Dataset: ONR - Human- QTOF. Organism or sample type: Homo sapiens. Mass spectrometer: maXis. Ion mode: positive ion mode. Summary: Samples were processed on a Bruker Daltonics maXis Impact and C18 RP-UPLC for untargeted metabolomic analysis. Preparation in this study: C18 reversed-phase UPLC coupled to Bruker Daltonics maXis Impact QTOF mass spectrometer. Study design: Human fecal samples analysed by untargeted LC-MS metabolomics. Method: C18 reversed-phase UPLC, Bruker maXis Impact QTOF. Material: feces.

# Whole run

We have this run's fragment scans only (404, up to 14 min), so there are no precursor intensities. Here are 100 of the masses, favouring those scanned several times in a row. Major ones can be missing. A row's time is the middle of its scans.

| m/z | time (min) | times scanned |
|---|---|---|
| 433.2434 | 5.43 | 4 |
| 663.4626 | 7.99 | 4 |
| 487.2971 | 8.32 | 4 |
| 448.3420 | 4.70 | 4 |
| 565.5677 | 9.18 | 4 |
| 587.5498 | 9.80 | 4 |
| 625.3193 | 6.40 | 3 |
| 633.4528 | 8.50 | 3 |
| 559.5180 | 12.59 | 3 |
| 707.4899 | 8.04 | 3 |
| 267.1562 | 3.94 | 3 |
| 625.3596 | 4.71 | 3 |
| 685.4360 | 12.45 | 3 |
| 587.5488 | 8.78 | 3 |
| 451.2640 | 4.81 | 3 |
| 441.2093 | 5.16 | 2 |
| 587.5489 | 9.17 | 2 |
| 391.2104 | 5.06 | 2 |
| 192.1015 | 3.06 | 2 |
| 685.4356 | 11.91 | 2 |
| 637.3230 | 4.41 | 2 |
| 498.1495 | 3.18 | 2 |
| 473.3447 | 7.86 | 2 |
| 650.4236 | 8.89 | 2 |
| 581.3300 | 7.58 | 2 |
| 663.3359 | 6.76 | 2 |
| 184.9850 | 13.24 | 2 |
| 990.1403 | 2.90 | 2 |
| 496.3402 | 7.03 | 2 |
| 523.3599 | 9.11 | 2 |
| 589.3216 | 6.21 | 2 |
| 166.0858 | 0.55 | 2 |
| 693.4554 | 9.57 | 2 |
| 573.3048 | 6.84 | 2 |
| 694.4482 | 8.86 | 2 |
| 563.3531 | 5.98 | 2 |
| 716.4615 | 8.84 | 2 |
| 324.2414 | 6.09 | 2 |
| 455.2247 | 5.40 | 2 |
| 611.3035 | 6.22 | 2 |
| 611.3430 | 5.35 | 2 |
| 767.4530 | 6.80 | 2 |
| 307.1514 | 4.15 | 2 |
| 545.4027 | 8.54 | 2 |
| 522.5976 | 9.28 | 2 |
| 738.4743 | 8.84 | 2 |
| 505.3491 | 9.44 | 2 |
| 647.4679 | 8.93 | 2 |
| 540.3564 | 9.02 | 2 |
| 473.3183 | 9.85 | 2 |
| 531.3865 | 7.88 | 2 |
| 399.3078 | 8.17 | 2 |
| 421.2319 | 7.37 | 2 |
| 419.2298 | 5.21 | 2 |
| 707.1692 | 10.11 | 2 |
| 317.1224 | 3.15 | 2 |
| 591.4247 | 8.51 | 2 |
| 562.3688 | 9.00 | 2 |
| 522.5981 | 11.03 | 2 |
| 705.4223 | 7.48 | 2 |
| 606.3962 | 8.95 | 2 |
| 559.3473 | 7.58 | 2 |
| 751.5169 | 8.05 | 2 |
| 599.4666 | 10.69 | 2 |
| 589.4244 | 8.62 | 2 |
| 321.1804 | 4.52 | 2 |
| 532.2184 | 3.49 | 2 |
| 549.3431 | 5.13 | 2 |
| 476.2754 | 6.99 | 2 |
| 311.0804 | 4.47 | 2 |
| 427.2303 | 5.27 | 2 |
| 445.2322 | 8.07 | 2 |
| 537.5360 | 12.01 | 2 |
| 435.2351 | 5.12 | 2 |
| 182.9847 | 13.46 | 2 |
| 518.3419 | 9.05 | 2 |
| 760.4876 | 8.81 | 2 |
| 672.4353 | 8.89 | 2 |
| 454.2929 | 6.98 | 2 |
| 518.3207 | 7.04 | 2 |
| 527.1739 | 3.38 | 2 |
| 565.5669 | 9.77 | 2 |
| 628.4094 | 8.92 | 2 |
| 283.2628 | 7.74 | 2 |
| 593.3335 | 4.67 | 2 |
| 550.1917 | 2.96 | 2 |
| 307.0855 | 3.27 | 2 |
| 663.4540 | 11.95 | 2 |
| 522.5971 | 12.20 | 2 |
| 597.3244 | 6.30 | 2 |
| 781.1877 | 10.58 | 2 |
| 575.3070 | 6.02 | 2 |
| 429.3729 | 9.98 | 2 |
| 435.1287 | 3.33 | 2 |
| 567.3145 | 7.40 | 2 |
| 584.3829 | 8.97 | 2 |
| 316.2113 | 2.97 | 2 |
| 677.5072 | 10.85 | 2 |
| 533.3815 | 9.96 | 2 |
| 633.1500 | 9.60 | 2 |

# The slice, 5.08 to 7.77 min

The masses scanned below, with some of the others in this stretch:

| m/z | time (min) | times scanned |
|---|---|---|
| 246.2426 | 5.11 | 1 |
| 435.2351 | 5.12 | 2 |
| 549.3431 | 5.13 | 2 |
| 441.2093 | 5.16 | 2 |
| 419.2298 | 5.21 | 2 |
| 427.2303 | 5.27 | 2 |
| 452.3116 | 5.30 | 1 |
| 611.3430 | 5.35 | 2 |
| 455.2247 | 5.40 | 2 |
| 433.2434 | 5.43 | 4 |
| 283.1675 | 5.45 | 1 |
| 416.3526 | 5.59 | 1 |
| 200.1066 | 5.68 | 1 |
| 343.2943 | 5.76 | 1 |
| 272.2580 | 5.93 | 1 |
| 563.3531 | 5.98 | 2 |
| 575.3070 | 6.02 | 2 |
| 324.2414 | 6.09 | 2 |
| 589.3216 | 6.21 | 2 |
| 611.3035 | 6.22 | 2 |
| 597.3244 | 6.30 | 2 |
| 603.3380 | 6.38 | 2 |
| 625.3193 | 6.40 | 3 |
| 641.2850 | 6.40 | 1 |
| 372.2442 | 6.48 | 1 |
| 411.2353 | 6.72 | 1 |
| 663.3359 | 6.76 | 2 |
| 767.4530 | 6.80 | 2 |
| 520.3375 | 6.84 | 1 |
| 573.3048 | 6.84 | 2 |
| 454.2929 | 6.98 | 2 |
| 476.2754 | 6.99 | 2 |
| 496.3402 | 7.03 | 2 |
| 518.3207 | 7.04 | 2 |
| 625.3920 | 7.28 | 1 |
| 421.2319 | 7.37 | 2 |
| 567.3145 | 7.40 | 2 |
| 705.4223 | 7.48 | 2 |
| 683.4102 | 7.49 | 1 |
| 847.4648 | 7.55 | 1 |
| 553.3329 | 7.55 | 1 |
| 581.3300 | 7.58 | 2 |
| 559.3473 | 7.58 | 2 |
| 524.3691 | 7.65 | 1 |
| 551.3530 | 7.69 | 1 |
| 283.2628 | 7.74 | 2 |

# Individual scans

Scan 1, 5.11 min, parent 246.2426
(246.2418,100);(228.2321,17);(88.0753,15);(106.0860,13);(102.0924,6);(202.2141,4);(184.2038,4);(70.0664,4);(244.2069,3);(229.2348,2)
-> Ion formula C14H32NO2+; adduct and structure open.

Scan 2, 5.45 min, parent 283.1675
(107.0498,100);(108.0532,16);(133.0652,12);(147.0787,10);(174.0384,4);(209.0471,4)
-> Ion formula C19H23O2+; adduct and structure open.
Possible structures for C19H24O3 [M+H-H2O]+ (probability): 0.10 Centrolobol, Oc1ccc(CCCCC(O)CCc2ccc(O)cc2)cc1 | 0.90 not listed

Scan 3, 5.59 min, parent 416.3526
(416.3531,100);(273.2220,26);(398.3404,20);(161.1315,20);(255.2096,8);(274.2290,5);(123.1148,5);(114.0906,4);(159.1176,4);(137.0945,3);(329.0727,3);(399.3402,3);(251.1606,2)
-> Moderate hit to Tomatidine, CC1CCC2(NC1)OC1CC3C4CCC5CC(O)CCC5(C)C4CCC3(C)C1C2C; C27H45NO2 as [M+H]+. The formula is firmer than the structure.

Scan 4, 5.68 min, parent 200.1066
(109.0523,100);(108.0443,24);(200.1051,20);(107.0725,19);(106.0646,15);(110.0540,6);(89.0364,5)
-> Ion C13H14NO+, likely [M+H]+ of C13H13NO; structure open.

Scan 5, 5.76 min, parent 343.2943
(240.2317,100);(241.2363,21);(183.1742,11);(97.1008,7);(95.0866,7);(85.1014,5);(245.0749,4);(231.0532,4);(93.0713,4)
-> Ion formula C19H39N2O3+; adduct and structure open. Likely class: Carboxylic acids and derivatives.

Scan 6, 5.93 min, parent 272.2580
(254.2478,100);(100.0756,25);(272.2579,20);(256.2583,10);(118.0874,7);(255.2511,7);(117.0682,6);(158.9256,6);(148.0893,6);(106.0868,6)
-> Fragment formulas: 254.2478 C16H32NO+, 118.0874 C5H12NO2+, 106.0868 C4H12NO2+, 100.0756 C5H10NO+. Ion C16H34NO2+, likely [M+H]+ of C16H33NO2; structure open.
Possible structures for C16H33NO2 [M+H]+ (probability): 0.11 CCCCCCCCCCCCN1CCOC(O)C1 (in silico) | 0.89 not listed

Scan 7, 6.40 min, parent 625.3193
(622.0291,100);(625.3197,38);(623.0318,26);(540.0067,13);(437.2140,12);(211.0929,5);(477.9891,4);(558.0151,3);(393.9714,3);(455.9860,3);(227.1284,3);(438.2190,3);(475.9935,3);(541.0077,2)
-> Best ion formula, uncertain: C30H50NaO12+. A better scan would help confirm this. Some main peaks are unassigned, so the spectrum may be mixed.

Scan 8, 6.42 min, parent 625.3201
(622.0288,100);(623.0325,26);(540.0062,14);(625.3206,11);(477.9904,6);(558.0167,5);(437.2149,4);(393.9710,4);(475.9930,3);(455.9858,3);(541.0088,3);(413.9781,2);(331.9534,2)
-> Best ion formula, uncertain: C30H50NaO12+. A better scan would help confirm this. Some main peaks are unassigned, so the spectrum may be mixed.

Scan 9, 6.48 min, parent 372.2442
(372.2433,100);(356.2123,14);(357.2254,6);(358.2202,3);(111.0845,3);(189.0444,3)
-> Ion formula C25H30N3+; adduct and structure open.

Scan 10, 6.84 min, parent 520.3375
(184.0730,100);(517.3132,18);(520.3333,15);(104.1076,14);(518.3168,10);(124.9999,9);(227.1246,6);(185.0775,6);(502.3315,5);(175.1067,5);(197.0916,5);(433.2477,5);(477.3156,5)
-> Peaks explained: 184.0730 C5H15NO4P+, 124.9999 C2H6O4P+, 104.1076 C5H14NO+. LPC 18:2, C26H50NO7P, [M+H]+; lysophosphatidylcholine by its class-specific fragments. Double-bond position and branching are not determined.

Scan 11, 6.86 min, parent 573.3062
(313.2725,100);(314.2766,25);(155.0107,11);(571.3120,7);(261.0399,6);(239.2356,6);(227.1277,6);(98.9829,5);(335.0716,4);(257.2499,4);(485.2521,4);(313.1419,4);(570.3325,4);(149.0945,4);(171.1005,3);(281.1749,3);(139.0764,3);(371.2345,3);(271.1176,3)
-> Probably LPI 16:0, C25H49O12P, as [M+H]+.

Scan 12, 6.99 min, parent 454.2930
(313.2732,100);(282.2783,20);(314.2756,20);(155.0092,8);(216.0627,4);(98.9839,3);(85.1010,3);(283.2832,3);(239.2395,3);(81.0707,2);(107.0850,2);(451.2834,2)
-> LPE 16:0, C21H44NO7P, [M+H]+; lysophosphatidylethanolamine by its class-specific fragments.

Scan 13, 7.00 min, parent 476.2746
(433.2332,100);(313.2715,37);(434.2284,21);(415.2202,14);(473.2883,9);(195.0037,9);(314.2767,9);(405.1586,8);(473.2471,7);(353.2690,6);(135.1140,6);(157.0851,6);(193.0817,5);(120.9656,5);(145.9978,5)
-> Comes out with scan 12, and the two masses fit one molecule, C21H44NO7P, as [M+H]+ there and [M+Na]+ here. Tentative: LPE 16:0 (C21H44NO7P, [M+Na]+). Branching and the place of the chain on the backbone are not determined. (lysophosphatidylethanolamine)

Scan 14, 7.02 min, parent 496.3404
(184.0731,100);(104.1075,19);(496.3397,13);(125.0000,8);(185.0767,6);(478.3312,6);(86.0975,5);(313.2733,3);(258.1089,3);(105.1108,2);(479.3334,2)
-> Peaks explained: 184.0731 C5H15NO4P+, 104.1075 C5H14NO+. Fragments are those of a lysophosphatidylcholine. Mass fits LPC 16:0, C24H50NO7P, as [M+H]+.

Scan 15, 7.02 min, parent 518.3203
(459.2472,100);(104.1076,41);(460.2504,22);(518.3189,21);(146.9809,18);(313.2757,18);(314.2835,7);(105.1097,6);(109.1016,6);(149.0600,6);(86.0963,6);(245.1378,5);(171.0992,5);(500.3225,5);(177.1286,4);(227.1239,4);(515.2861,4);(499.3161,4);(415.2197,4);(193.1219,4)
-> Appears at about the same time as scan 14, and the two masses fit one molecule, C24H50NO7P, as [M+H]+ there and [M+Na]+ here. [M+Na]+ of C24H50NO7P. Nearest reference: LPC 16:0; the fit is partial. Branching and the place of the chain on the backbone are not determined.

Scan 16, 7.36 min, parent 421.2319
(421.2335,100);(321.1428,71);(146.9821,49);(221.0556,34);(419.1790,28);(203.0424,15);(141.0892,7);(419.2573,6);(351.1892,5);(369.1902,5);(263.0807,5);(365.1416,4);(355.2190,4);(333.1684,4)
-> Fragment formulas: 321.1428 C12H27NaO6P+, 146.9821 C2H5NaO4P+. Ion C18H39NaO7P+, likely [M+Na]+ of C18H39O7P; structure open.
Possible structures for C18H39O7P [M+Na]+ (probability): 0.17 Tri(butoxyethyl)phosphate, CCCCOCCOP(=O)(OCCOCCCC)OCCOCCCC | 0.83 not listed

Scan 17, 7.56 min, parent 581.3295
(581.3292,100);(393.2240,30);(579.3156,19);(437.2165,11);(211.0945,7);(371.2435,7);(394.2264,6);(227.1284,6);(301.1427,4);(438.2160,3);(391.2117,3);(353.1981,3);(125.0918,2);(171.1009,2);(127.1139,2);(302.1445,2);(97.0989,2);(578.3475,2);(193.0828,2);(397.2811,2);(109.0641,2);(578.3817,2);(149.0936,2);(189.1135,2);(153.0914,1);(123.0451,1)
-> Best ion formula, uncertain: C29H50NaO10+.

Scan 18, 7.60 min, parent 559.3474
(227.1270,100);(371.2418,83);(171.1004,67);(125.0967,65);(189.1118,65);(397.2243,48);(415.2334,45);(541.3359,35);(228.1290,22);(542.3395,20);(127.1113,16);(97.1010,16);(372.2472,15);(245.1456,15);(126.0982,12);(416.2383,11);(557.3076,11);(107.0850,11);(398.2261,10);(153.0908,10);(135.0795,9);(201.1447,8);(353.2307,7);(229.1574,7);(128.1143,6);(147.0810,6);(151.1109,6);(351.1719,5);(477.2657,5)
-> Best ion formula, uncertain: C29H51O10+.

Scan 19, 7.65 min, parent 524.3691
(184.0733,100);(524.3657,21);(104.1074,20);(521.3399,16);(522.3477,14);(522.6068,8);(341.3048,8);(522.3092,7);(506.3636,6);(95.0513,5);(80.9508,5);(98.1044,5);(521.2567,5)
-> Level 3: LPC 18:0 | C26H54NO7P | [M+H]+. The spectrum gives chain length, not branching or attachment site.

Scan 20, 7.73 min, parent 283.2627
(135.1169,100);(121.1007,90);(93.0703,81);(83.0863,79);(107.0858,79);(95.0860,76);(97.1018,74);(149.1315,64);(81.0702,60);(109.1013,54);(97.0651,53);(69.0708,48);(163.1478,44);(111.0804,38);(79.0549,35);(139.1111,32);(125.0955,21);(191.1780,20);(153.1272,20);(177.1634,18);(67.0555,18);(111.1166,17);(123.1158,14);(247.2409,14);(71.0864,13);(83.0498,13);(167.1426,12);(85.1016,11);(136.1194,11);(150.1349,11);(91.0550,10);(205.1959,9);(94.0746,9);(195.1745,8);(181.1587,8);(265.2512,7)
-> Ion formula C18H35O2+; adduct and structure open. Likely class: Fatty Acyls.

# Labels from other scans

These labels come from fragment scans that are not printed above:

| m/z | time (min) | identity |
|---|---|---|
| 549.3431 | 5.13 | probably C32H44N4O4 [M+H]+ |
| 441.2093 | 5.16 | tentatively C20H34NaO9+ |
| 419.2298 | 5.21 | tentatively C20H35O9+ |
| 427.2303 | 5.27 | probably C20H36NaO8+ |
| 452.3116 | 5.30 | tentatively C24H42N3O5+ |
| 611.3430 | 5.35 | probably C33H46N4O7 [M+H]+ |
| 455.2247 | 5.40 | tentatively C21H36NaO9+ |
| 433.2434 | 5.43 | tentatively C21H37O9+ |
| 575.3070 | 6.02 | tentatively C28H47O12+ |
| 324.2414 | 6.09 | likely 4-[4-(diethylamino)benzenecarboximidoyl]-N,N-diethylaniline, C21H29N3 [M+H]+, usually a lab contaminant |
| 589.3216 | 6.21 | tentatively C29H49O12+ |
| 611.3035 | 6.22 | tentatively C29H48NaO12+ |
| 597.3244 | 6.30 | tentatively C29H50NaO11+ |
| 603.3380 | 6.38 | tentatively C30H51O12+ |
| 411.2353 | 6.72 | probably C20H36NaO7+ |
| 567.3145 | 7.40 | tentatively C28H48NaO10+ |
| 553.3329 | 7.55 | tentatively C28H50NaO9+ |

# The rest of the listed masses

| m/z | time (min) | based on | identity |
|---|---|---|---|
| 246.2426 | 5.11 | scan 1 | C14H32NO2+ |
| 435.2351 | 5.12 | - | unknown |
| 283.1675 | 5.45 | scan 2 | C19H23O2+ |
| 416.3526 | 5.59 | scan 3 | tentatively Tomatidine or an isomer, C27H45NO2 [M+H]+ |
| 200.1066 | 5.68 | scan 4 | probably C13H13NO [M+H]+ |
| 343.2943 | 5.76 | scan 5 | C19H39N2O3+ |
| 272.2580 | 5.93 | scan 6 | probably C16H33NO2 [M+H]+ |
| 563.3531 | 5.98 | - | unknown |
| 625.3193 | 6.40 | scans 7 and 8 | tentatively C30H50NaO12+ (the spectrum may be mixed) |
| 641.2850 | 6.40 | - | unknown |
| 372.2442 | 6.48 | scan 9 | C25H30N3+ |
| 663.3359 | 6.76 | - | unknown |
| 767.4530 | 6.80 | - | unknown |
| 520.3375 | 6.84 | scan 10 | LPC 18:2, C26H50NO7P [M+H]+ |
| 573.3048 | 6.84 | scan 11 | likely LPI 16:0, C25H49O12P [M+H]+ |
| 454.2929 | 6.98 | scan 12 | LPE 16:0, C21H44NO7P [M+H]+ |
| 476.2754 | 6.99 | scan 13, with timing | probably [M+Na]+ of the molecule that gives 454.2929 (LPE 16:0) |
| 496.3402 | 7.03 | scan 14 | LPC 16:0, C24H50NO7P [M+H]+ |
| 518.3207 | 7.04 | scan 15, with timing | probably [M+Na]+ of the molecule that gives 496.3402 (LPC 16:0) |
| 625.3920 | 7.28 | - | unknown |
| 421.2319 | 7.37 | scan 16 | probably C18H39O7P [M+Na]+ |
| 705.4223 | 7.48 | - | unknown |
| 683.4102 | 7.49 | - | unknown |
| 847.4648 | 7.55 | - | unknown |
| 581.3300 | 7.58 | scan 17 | tentatively C29H50NaO10+ |
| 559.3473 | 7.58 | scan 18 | tentatively C29H51O10+ |
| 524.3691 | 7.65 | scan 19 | LPC 18:0, C26H54NO7P [M+H]+ |
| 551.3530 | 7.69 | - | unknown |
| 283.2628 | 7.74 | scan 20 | C18H35O2+ |

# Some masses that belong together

- At 6.98 min, 2 masses probably come from one molecule, LPE 16:0 (C21H44NO7P): 454.2929 [M+H]+ and 476.2754 [M+Na]+.
- At 7.03 min, 2 masses probably come from one molecule, LPC 16:0 (C24H50NO7P): 496.3402 [M+H]+ and 518.3207 [M+Na]+.